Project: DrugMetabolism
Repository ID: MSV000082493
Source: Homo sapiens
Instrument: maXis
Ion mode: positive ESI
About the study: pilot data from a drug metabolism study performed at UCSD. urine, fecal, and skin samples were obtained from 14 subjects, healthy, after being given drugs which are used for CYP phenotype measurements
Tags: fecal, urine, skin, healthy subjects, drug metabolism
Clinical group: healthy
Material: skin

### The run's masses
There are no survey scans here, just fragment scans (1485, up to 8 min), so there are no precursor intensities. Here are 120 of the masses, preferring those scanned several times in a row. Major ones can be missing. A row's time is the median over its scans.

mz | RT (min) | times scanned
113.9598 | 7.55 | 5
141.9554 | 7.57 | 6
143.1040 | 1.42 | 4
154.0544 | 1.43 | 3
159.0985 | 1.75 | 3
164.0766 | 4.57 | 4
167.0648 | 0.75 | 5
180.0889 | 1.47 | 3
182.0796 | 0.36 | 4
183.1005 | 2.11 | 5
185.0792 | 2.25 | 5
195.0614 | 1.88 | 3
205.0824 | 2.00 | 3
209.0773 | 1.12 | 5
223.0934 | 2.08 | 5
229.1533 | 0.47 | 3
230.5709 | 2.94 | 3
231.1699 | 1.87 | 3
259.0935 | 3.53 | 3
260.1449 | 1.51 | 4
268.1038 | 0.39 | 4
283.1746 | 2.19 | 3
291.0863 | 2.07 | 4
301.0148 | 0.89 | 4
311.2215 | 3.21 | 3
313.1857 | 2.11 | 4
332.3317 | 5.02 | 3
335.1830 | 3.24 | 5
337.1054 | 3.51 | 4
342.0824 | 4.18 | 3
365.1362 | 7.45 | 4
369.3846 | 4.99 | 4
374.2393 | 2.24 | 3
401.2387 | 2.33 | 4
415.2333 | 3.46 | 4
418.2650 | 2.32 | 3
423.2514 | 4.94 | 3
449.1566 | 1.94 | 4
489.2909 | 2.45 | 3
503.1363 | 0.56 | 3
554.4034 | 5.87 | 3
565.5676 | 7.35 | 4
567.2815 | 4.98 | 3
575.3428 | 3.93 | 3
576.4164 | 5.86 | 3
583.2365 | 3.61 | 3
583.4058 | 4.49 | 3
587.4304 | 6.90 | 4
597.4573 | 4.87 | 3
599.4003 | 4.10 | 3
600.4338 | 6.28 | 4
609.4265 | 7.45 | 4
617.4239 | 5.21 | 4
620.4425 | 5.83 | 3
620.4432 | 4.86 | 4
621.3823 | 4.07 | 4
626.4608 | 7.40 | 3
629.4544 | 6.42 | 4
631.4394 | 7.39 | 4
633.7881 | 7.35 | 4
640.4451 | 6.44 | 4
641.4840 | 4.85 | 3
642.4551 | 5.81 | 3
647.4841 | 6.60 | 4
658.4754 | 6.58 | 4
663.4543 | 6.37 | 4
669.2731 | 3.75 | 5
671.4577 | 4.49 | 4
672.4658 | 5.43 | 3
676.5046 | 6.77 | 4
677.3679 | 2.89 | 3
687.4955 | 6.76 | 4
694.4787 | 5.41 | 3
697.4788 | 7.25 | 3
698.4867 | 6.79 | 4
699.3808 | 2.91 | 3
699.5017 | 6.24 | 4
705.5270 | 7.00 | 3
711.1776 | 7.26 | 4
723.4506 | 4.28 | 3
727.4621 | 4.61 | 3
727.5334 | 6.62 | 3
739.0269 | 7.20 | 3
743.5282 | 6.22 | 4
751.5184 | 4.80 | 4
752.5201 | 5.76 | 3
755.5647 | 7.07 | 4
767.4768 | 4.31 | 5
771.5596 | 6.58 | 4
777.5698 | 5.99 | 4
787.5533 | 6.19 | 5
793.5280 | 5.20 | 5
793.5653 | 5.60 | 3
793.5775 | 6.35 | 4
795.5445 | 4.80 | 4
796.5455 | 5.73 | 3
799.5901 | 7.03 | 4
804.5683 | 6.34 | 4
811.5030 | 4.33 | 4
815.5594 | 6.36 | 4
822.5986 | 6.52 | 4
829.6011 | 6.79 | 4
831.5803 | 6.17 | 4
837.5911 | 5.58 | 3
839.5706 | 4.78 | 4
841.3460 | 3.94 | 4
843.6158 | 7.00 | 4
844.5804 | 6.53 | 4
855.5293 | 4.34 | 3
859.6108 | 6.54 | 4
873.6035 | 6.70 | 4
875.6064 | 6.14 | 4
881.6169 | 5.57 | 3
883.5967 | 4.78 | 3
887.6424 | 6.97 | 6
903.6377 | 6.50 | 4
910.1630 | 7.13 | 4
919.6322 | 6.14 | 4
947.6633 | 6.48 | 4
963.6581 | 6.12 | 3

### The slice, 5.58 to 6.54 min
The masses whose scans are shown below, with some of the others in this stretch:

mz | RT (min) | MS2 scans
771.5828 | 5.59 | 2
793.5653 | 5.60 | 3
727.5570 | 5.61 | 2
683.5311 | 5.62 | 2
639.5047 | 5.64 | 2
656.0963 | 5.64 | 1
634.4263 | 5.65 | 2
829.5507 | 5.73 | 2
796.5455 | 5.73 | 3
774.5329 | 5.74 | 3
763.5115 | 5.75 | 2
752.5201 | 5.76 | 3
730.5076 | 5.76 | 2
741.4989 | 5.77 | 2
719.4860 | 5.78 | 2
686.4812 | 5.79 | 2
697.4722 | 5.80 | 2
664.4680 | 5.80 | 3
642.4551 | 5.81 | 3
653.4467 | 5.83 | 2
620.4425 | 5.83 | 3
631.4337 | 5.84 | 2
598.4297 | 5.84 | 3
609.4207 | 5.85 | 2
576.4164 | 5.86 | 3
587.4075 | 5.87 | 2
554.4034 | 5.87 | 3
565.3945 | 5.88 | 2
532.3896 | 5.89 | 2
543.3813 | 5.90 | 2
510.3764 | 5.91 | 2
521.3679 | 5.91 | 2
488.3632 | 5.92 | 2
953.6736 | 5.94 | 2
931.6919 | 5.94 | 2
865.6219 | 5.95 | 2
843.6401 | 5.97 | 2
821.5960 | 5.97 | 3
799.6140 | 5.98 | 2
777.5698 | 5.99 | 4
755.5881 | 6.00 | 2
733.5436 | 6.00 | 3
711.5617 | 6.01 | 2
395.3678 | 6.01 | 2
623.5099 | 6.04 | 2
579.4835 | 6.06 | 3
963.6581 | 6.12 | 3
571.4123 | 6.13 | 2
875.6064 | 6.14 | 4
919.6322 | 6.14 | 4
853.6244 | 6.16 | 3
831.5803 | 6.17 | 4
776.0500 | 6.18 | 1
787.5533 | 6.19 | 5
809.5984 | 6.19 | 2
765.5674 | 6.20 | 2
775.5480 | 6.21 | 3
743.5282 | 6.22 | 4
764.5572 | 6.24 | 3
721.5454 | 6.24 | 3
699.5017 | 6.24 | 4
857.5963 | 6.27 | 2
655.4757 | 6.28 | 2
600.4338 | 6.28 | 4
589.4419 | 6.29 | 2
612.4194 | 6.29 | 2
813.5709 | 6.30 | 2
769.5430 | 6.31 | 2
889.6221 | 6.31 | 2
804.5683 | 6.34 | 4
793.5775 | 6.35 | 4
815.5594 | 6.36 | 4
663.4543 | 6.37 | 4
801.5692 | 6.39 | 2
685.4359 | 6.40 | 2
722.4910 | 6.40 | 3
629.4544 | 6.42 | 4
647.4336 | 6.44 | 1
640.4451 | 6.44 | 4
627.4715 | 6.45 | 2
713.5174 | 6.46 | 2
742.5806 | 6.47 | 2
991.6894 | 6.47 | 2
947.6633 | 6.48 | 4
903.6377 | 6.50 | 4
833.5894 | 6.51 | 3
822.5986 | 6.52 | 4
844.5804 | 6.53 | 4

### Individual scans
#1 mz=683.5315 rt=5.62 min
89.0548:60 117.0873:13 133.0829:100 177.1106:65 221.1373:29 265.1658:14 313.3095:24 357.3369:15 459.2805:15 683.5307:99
Ion formula probably C36H75O11+. This scan alone may not settle the call.

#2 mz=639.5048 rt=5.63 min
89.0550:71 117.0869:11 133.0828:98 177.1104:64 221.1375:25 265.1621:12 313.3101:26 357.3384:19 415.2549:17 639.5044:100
Ion formula probably C34H71O10+. This scan alone may not settle the call. Some main peaks are unassigned, so the spectrum may be mixed.

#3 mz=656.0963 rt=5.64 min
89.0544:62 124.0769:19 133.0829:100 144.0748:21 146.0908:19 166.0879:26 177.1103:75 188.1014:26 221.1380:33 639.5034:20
Fragments with one fitting formula: 144.0748 C5H10N3O2+, 124.0769 C7H10NO+. No confident formula. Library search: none.

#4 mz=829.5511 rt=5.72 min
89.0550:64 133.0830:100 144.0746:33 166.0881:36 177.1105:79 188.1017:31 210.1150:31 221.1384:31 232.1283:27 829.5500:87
Ion formula probably C48H79NO8P+. What was isolated is the M+1 isotope of that ion. (p = 0.54)

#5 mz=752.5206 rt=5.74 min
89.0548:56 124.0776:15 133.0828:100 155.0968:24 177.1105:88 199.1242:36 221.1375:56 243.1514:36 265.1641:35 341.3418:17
Ion formula probably C40H76NNaO8P+. This ion alone may not settle the call. (p = 0.65).
Fragment ions:
- m/z 341.3418 C22H45O2+

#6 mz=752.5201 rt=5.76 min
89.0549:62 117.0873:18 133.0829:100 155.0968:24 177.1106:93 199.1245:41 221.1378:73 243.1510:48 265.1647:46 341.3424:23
Ion formula probably C40H76NNaO8P+. This ion alone may not settle the call. (p = 0.63).
Fragment ions:
- m/z 341.3424 C22H45O2+

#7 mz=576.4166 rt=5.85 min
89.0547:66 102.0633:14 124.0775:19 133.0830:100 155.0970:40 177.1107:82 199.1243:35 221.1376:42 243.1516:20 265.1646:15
Ion formula probably C30H58NO9+. The call may need more than this one scan. Some main peaks are unassigned, so the spectrum may be mixed.

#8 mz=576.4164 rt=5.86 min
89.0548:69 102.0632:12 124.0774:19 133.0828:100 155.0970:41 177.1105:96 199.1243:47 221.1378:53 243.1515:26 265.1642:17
Ion formula probably C30H58NO9+. The call may need more than this one scan. Some main peaks are unassigned, so the spectrum may be mixed.

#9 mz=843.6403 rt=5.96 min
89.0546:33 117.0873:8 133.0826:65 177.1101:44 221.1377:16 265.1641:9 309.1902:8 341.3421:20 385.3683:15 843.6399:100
Ion formula probably C44H91O14+. (p = 0.78).
Fragment ions:
- m/z 221.1377 C10H21O5+
- m/z 265.1641 C12H25O6+
- m/z 309.1902 C14H29O7+
- m/z 341.3421 C22H45O2+
- m/z 385.3683 C24H49O3+
- m/z 843.6399 C44H91O14+ (precursor)

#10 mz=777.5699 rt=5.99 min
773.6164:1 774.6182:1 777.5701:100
The ion is C40H82NaO12+. This ion alone may not settle the call.

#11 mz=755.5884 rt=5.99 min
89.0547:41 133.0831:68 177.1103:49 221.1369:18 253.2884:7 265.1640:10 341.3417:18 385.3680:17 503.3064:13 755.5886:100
The ion is C40H83O12+. (p = 0.97). Class: Organooxygen compounds.
Fragment ions:
- m/z 221.1369 C10H21O5+
- m/z 253.2884 C18H37+
- m/z 265.1640 C12H25O6+
- m/z 341.3417 C22H45O2+
- m/z 385.3680 C24H49O3+
- m/z 503.3064 C22H47O12+
- m/z 755.5886 C40H83O12+ (precursor)

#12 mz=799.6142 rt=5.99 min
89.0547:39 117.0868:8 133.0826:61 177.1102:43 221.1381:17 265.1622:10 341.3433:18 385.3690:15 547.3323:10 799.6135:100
Ion formula probably C42H87O13+. (p = 0.56).
Fragment ions:
- m/z 221.1381 C10H21O5+
- m/z 265.1622 C12H25O6+
- m/z 341.3433 C22H45O2+
- m/z 385.3690 C24H49O3+
- m/z 547.3323 C24H51O13+
- m/z 799.6135 C42H87O13+ (precursor)
Ranked candidates for C42H86O13 [M+H]+:
- 0.38 CCCCCCCCCCCCCCCCCCOCCOCCOCCOCCOCCOCCOCCOCCOCCOCCOCCOCCO
- 0.62 not listed

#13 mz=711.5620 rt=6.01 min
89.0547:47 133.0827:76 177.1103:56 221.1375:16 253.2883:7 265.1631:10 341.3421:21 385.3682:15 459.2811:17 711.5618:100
Ion C38H79O11+, likely [M+H]+ of C38H78O11; structure open. (p = 0.81). Class: Organooxygen compounds.
Fragment ions:
- m/z 253.2883 C18H37+
- m/z 265.1631 C12H25O6+
- m/z 341.3421 C22H45O2+
- m/z 385.3682 C24H49O3+
- m/z 459.2811 C20H43O11+
- m/z 711.5618 C38H79O11+ (precursor)
Ranked candidates for C38H78O11 [M+H]+:
- 0.44 CCCCCCCCCCCCCCCCCCOCCOCCOCCOCCOCCOCCOCCOCCOCCOCCO
- 0.56 not listed

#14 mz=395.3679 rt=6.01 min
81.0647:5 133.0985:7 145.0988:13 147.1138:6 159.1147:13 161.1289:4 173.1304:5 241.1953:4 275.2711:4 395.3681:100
Ion formula probably C29H47+. This scan alone may not settle the call.

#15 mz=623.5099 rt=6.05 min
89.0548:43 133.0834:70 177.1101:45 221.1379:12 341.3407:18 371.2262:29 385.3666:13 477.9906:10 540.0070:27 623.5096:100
Ion C34H71O9+, likely [M+H]+ of C34H70O9; structure open.

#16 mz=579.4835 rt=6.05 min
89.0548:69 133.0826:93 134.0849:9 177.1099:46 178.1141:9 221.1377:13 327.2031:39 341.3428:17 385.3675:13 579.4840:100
The ion is C32H67O8+. Some main peaks are unassigned, so the spectrum may be mixed.

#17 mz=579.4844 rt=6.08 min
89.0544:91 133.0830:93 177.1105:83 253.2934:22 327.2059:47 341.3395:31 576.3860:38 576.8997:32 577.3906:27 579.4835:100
Ion C32H67O8+, likely [M+H]+ of C32H66O8; structure open. Some main peaks are unassigned, so the spectrum may be mixed.

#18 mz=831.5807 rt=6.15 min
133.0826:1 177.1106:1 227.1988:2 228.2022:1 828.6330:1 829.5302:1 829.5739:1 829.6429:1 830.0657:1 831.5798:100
Ion formula probably C45H83O13+.

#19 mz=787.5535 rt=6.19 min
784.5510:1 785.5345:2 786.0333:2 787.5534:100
Ion formula probably C45H81NaO7P+. This ion alone may not settle the call.

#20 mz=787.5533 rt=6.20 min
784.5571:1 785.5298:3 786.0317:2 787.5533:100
Ion formula probably C45H81NaO7P+. This ion alone may not settle the call.

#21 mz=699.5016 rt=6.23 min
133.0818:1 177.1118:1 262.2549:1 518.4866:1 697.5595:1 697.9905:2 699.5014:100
Reads as inorganic or metal-containing ion. This scan alone may not settle the call. (p = 0.77)

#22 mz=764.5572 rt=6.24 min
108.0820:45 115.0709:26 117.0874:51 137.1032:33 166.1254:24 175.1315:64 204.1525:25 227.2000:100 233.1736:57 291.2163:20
Likely the lipid HexCer 36:2;O3 (C42H79NO9, [M+Na]+). This ion alone may not settle the call. (p = 0.86).
Fragment ions:
- m/z 108.0820 C7H10N+
- m/z 175.1315 C9H19O3+
- m/z 227.2000 C14H27O2+
- m/z 233.1736 C12H25O4+
- m/z 291.2163 C15H31O5+

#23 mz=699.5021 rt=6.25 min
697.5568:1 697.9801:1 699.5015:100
Reads as inorganic or metal-containing ion. This scan alone may not settle the call. (p = 0.78)

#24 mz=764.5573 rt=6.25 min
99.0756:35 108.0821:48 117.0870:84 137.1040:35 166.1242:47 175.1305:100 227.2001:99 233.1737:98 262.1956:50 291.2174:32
Likely the lipid HexCer 36:2;O3 (C42H79NO9, [M+Na]+). This ion alone may not settle the call. (p = 0.79).
Fragment ions:
- m/z 175.1305 C9H19O3+
- m/z 227.2001 C14H27O2+
- m/z 233.1737 C12H25O4+

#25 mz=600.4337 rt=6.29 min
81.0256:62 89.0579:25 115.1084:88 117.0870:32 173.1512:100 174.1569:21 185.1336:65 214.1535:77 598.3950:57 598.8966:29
Fragments with one fitting formula: 89.0579 C4H9O2+. Possible markers: 89.0579 (polyethylene glycol unit). No confident formula. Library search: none.

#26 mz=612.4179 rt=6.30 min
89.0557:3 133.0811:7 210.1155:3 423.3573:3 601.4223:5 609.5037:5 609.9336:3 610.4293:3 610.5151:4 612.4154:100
No confident formula. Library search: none.

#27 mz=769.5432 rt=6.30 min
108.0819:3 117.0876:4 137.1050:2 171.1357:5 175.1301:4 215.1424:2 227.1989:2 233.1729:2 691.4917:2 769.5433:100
Precursor loses C6H6 to 691.4917. Fragments with one fitting formula: 108.0819 C7H10N+. No confident formula. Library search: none.

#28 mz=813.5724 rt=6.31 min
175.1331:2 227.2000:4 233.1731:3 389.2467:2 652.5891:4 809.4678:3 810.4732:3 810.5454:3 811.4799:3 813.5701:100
No confident formula. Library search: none.

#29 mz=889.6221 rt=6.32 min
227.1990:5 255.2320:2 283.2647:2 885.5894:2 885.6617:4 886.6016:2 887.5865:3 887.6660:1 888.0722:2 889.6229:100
Ion formula probably C46H90NaO14+. The call may need more than this one scan.

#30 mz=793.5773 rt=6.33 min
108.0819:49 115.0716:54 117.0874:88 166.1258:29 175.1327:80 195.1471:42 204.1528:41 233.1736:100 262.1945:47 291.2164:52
Ion formula probably C44H83NaO8P+. This ion alone may not settle the call.

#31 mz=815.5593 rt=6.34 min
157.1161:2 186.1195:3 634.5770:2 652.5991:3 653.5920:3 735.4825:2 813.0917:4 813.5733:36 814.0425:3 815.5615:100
Ion formula probably C46H81NaO8P+. This ion alone may not settle the call.

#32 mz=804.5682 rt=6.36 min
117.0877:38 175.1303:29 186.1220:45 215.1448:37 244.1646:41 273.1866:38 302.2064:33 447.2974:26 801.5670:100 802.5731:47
Ion formula probably C45H79N3O7P+. This ion alone may not settle the call. (p = 0.56).
Fragment ions:
- m/z 186.1220 C8H16N3O2+
- m/z 244.1646 C11H22N3O3+
- m/z 273.1866 C18H25O2+
- m/z 302.2064 C14H28N3O4+

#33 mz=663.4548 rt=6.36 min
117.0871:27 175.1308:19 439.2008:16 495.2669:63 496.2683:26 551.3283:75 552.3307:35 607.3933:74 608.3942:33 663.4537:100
C42H63O4P, [M+H]+: Tris(2,4-di-tert-butylphenyl)phosphate or an isomer (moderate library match). CC(C)(C)c1ccc(OP(=O)(Oc2ccc(C(C)(C)C)cc2C(C)(C)C)Oc2ccc(C(C)(C)C)cc2C(C)(C)C)c(C(C)(C)C)c1.
Fragment ions:
- m/z 439.2008 C26H32O4P+
- m/z 495.2669 C30H40O4P+
- m/z 551.3283 C34H48O4P+
- m/z 607.3933 C38H56O4P+ (C4H8 lost)
- m/z 663.4537 C42H64O4P+ (precursor)

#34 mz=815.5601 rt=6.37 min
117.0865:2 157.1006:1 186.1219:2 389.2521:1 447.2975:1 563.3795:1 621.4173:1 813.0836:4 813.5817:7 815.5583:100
Ion formula probably C46H81NaO8P+. This ion alone may not settle the call.

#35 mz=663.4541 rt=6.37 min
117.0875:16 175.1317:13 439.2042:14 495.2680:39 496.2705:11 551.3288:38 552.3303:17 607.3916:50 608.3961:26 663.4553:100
[M+H]+ of C42H63O4P. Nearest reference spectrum Tris(2,4-di-tert-butylphenyl)phosphate, CC(C)(C)c1ccc(OP(=O)(Oc2ccc(C(C)(C)C)cc2C(C)(C)C)Oc2ccc(C(C)(C)C)cc2C(C)(C)C)c(C(C)(C)C)c1; the fit is partial, so an isomer is as likely. Class: Organic acids and derivatives > Organic phosphoric acids and derivatives.
Fragment ions:
- m/z 439.2042 C26H32O4P+
- m/z 495.2680 C30H40O4P+
- m/z 551.3288 C34H48O4P+
- m/z 607.3916 C38H56O4P+ (C4H8 lost)
- m/z 663.4553 C42H64O4P+ (precursor)

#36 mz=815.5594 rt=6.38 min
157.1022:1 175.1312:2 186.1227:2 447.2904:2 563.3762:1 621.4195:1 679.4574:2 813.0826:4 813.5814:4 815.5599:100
Ion formula probably C46H81NaO8P+. This ion alone may not settle the call.

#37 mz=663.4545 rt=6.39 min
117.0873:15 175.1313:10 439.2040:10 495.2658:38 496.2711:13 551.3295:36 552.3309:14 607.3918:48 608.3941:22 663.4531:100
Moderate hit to Tris(2,4-di-tert-butylphenyl)phosphate, CC(C)(C)c1cc(C(C)(C)C)ccc1OP(=O)(Oc1ccc(C(C)(C)C)cc1C(C)(C)C)Oc1ccc(C(C)(C)C)cc1C(C)(C)C; C42H63O4P as [M+H]+. The formula is firmer than the structure. Belongs to Organic acids and derivatives / Organic phosphoric acids and derivatives.
Fragment ions:
- m/z 439.2040 C26H32O4P+
- m/z 495.2658 C30H40O4P+
- m/z 551.3295 C34H48O4P+
- m/z 607.3918 C38H56O4P+ (C4H8 lost)
- m/z 663.4531 C42H64O4P+ (precursor)

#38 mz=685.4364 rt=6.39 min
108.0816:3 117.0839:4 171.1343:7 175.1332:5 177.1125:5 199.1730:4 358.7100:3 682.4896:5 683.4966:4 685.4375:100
Comes out with scan 33, and together they fit one molecule, C42H63O4P, as [M+H]+ there and [M+Na]+ here. That would make the ion C42H63NaO4P+.

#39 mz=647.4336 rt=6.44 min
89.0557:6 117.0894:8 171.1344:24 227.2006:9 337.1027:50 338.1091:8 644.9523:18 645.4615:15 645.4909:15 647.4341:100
No confident formula. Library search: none.

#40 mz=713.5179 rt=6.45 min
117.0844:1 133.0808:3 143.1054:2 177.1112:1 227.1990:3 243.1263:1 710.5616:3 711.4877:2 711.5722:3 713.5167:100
Ion formula probably C38H74NaO10+. This ion alone may not settle the call.

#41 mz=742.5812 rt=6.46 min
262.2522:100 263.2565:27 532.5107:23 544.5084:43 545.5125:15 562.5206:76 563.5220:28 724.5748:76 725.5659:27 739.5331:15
Ion C42H80NO9+, likely [M+H]+ of C42H79NO9; structure open. (p = 0.96). Class: Sphingolipids.
Fragment ions:
- m/z 262.2522 C18H32N+
- m/z 532.5107 C35H66NO2+
- m/z 544.5084 C36H66NO2+
- m/z 562.5206 C36H68NO3+
- m/z 724.5748 C42H78NO8+ (H2O lost)

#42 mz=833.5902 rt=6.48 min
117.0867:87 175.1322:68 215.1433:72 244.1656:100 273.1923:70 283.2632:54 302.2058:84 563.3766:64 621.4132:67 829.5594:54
A weak lead: PC 40:7, C48H82NO8P, [M+H]+. What was isolated is the M+1 isotope of that ion. (p = 0.54)

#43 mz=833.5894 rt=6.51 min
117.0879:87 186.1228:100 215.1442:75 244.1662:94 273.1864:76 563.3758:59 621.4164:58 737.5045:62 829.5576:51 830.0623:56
A weak lead: PC 40:7, C48H82NO8P, [M+H]+. What was isolated is the M+1 isotope of that ion. (p = 0.53)

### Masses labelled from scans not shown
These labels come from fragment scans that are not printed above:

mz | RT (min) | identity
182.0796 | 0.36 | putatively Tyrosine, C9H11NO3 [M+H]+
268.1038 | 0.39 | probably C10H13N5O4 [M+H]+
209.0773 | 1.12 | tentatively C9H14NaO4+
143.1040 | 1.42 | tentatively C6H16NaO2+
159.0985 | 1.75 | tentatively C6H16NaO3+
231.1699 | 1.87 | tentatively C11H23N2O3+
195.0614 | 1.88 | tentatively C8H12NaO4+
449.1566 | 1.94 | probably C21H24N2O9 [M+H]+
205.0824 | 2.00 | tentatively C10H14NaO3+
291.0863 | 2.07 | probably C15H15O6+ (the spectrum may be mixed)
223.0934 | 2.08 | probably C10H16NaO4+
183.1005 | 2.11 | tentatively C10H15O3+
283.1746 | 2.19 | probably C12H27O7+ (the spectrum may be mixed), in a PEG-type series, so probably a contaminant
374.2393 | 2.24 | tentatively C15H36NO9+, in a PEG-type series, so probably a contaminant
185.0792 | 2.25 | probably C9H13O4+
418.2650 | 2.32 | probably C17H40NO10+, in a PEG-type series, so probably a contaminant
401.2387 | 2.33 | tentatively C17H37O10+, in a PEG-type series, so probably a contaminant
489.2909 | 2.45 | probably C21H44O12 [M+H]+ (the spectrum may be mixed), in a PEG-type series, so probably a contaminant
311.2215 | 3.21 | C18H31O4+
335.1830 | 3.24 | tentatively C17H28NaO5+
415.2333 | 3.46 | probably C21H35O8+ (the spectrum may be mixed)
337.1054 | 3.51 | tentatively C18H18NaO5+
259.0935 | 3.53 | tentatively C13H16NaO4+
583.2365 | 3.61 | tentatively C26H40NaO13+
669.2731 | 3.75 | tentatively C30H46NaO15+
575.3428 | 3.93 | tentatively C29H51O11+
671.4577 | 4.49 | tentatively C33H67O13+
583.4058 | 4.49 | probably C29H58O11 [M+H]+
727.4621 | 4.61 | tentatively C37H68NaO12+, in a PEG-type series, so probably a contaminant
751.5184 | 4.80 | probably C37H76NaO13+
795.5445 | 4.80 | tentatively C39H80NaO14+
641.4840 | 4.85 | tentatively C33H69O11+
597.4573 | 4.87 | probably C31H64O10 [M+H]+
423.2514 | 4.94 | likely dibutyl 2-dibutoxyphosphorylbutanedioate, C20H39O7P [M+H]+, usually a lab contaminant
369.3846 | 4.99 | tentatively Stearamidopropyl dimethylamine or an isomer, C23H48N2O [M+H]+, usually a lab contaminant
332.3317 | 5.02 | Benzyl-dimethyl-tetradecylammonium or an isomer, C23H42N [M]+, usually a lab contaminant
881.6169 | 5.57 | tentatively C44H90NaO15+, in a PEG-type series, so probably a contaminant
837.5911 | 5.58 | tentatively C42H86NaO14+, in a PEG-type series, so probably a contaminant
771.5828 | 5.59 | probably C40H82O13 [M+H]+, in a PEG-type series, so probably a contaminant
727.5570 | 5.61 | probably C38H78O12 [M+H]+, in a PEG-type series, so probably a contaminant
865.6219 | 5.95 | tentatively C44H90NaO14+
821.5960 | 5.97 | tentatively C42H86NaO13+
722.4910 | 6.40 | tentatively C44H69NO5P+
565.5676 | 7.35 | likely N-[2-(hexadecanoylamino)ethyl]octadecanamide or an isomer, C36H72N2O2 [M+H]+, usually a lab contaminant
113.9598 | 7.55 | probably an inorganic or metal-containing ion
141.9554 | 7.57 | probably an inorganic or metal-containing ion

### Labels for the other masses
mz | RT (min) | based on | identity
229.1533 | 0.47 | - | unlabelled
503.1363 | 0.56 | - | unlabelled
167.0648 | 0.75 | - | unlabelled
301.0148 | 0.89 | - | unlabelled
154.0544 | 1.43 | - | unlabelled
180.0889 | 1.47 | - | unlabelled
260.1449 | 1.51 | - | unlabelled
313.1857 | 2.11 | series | likely an ethoxylated polymer, in a series 44.026 Da apart in neutral mass
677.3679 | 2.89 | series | likely an ethoxylated polymer, in a series 44.026 Da apart in neutral mass
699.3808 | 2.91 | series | likely an ethoxylated polymer, in a series 44.026 Da apart in neutral mass
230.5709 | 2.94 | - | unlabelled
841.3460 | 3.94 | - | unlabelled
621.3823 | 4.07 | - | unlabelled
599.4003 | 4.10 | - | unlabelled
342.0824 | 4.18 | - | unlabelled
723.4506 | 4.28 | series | likely an ethoxylated polymer, in a series 44.026 Da apart in neutral mass
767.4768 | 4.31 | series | likely an ethoxylated polymer, in a series 44.026 Da apart in neutral mass
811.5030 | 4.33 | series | likely an ethoxylated polymer, in a series 44.026 Da apart in neutral mass
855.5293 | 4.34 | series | likely an ethoxylated polymer, in a series 44.026 Da apart in neutral mass
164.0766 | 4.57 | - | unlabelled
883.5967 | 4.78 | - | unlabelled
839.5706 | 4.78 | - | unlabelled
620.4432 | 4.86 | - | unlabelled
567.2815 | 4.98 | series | likely an ethoxylated polymer, in a series 44.026 Da apart in neutral mass
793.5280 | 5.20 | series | likely an ethoxylated polymer, in a series 44.026 Da apart in neutral mass
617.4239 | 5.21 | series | likely an ethoxylated polymer, in a series 44.026 Da apart in neutral mass
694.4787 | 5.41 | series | likely an ethoxylated polymer, in a series 44.026 Da apart in neutral mass
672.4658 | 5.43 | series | likely an ethoxylated polymer, in a series 44.026 Da apart in neutral mass
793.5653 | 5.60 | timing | probably [M+Na]+ of the molecule that gives 771.5828 (C40H82O13), in a PEG-type series, so probably a contaminant
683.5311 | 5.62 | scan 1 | tentatively C36H75O11+, in a PEG-type series, so probably a contaminant
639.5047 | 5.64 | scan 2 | tentatively C34H71O10+ (the spectrum may be mixed), in a PEG-type series, so probably a contaminant
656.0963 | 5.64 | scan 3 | unlabelled
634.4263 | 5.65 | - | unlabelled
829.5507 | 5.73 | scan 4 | perhaps an isotope peak of C48H79NO8P+, in a PEG-type series, so probably a contaminant
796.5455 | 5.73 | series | likely an ethoxylated polymer, in a series 44.026 Da apart in neutral mass
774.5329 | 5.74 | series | likely an ethoxylated polymer, in a series 44.026 Da apart in neutral mass
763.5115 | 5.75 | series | likely an ethoxylated polymer, in a series 44.026 Da apart in neutral mass
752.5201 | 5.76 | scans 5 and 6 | tentatively C40H76NNaO8P+, in a PEG-type series, so probably a contaminant
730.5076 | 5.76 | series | likely an ethoxylated polymer, in a series 44.026 Da apart in neutral mass
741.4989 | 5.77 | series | likely an ethoxylated polymer, in a series 44.026 Da apart in neutral mass
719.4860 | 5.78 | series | likely an ethoxylated polymer, in a series 44.026 Da apart in neutral mass
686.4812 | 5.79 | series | likely an ethoxylated polymer, in a series 44.026 Da apart in neutral mass
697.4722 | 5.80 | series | likely an ethoxylated polymer, in a series 44.026 Da apart in neutral mass
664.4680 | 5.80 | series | likely an ethoxylated polymer, in a series 44.026 Da apart in neutral mass
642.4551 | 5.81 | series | likely an ethoxylated polymer, in a series 44.026 Da apart in neutral mass
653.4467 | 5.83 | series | likely an ethoxylated polymer, in a series 44.026 Da apart in neutral mass
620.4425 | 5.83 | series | likely an ethoxylated polymer, in a series 44.026 Da apart in neutral mass
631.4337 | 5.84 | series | likely an ethoxylated polymer, in a series 44.026 Da apart in neutral mass
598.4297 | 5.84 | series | likely an ethoxylated polymer, in a series 44.026 Da apart in neutral mass
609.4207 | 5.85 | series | likely an ethoxylated polymer, in a series 44.026 Da apart in neutral mass
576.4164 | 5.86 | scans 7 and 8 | tentatively C30H58NO9+ (the spectrum may be mixed), in a PEG-type series, so probably a contaminant
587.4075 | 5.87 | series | likely an ethoxylated polymer, in a series 44.026 Da apart in neutral mass
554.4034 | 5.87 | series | likely an ethoxylated polymer, in a series 44.026 Da apart in neutral mass
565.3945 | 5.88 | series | likely an ethoxylated polymer, in a series 44.026 Da apart in neutral mass
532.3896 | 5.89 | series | likely an ethoxylated polymer, in a series 44.026 Da apart in neutral mass
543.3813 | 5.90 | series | likely an ethoxylated polymer, in a series 44.026 Da apart in neutral mass
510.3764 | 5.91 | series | likely an ethoxylated polymer, in a series 44.026 Da apart in neutral mass
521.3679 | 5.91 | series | likely an ethoxylated polymer, in a series 44.026 Da apart in neutral mass
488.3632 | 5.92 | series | likely an ethoxylated polymer, in a series 44.026 Da apart in neutral mass
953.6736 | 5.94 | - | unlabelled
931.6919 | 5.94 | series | likely an ethoxylated polymer, in a series 44.026 Da apart in neutral mass
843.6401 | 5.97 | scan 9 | tentatively C44H91O14+, in a PEG-type series, so probably a contaminant
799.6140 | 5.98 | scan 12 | tentatively C42H87O13+, in a PEG-type series, so probably a contaminant
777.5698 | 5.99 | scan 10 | probably C40H82NaO12+
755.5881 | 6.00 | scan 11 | C40H83O12+, in a PEG-type series, so probably a contaminant
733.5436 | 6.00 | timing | probably [M+Na]+ of the molecule that gives 711.5617 (C38H78O11), in a PEG-type series, so probably a contaminant
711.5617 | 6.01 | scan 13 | probably C38H78O11 [M+H]+, in a PEG-type series, so probably a contaminant
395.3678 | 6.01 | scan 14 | tentatively C29H47+
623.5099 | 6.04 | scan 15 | probably C34H70O9 [M+H]+, in a PEG-type series, so probably a contaminant
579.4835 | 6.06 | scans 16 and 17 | probably C32H66O8 [M+H]+ (the spectrum may be mixed), in a PEG-type series, so probably a contaminant
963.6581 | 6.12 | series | likely an ethoxylated polymer, in a series 44.026 Da apart in neutral mass
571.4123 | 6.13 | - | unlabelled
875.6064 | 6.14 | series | likely an ethoxylated polymer, in a series 44.026 Da apart in neutral mass
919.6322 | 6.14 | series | likely an ethoxylated polymer, in a series 44.026 Da apart in neutral mass
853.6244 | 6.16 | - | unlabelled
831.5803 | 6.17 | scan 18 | tentatively C45H83O13+, in a PEG-type series, so probably a contaminant
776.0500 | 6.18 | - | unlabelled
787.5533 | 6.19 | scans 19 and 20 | tentatively C45H81NaO7P+, in a PEG-type series, so probably a contaminant
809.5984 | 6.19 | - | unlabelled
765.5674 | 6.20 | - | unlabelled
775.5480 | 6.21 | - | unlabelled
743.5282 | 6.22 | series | likely an ethoxylated polymer, in a series 44.026 Da apart in neutral mass
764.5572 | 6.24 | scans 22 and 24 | likely HexCer 36:2;O3, C42H79NO9 [M+Na]+
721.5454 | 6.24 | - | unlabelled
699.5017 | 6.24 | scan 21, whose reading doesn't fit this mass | likely an ethoxylated polymer, in a series 44.026 Da apart in neutral mass
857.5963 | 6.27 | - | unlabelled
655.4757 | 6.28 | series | likely an ethoxylated polymer, in a series 44.026 Da apart in neutral mass
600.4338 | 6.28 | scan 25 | unlabelled
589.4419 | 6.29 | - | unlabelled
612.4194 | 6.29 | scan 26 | unlabelled
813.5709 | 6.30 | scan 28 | unlabelled
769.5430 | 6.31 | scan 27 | unlabelled
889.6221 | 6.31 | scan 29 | tentatively C46H90NaO14+
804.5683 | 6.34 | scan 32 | tentatively C45H79N3O7P+
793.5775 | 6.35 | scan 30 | tentatively C44H83NaO8P+
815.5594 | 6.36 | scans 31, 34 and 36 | tentatively C46H81NaO8P+
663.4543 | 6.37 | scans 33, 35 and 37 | tentatively Tris(2,4-di-tert-butylphenyl)phosphate or an isomer, C42H63O4P [M+H]+, usually a lab contaminant
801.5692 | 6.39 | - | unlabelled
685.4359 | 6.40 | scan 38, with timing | probably [M+Na]+ of the molecule that gives 663.4543 (tentatively Tris(2,4-di-tert-butylphenyl)phosphate or an isomer), usually a lab contaminant
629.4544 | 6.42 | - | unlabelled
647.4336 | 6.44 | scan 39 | unlabelled
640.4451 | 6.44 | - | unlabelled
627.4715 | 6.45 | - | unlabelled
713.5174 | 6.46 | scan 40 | tentatively C38H74NaO10+
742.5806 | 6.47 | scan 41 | probably C42H79NO9 [M+H]+
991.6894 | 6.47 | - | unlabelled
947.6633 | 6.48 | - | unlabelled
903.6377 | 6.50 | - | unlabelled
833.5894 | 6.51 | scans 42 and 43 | perhaps an isotope peak of C48H83NO8P+
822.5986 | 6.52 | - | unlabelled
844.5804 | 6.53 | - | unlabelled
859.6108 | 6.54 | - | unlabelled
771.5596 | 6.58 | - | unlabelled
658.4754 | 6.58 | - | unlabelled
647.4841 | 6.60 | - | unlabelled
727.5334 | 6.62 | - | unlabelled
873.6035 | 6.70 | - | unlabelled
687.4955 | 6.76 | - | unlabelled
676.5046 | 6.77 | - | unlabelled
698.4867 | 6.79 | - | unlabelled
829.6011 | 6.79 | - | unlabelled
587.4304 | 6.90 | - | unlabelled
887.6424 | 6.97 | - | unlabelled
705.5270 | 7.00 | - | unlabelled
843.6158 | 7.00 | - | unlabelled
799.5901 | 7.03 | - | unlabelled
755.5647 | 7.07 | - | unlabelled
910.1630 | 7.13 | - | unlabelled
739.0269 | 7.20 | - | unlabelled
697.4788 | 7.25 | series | likely an ethoxylated polymer, in a series 44.026 Da apart in neutral mass
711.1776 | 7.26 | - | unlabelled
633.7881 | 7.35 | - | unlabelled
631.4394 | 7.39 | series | likely an ethoxylated polymer, in a series 44.026 Da apart in neutral mass
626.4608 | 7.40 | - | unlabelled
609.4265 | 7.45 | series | likely an ethoxylated polymer, in a series 44.026 Da apart in neutral mass
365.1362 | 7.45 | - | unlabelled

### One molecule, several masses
- At 5.59 min, 2 masses probably come from one molecule, C40H82O13, in a PEG-type series, so probably a contaminant: 771.5828 [M+H]+ and 793.5653 [M+Na]+.
- At 6.01 min, 2 masses probably come from one molecule, C38H78O11, in a PEG-type series, so probably a contaminant: 711.5617 [M+H]+ and 733.5436 [M+Na]+.
- At 6.37 min, 2 masses probably come from one molecule, tentatively Tris(2,4-di-tert-butylphenyl)phosphate or an isomer (C42H63O4P), usually a lab contaminant: 663.4543 [M+H]+ and 685.4359 [M+Na]+.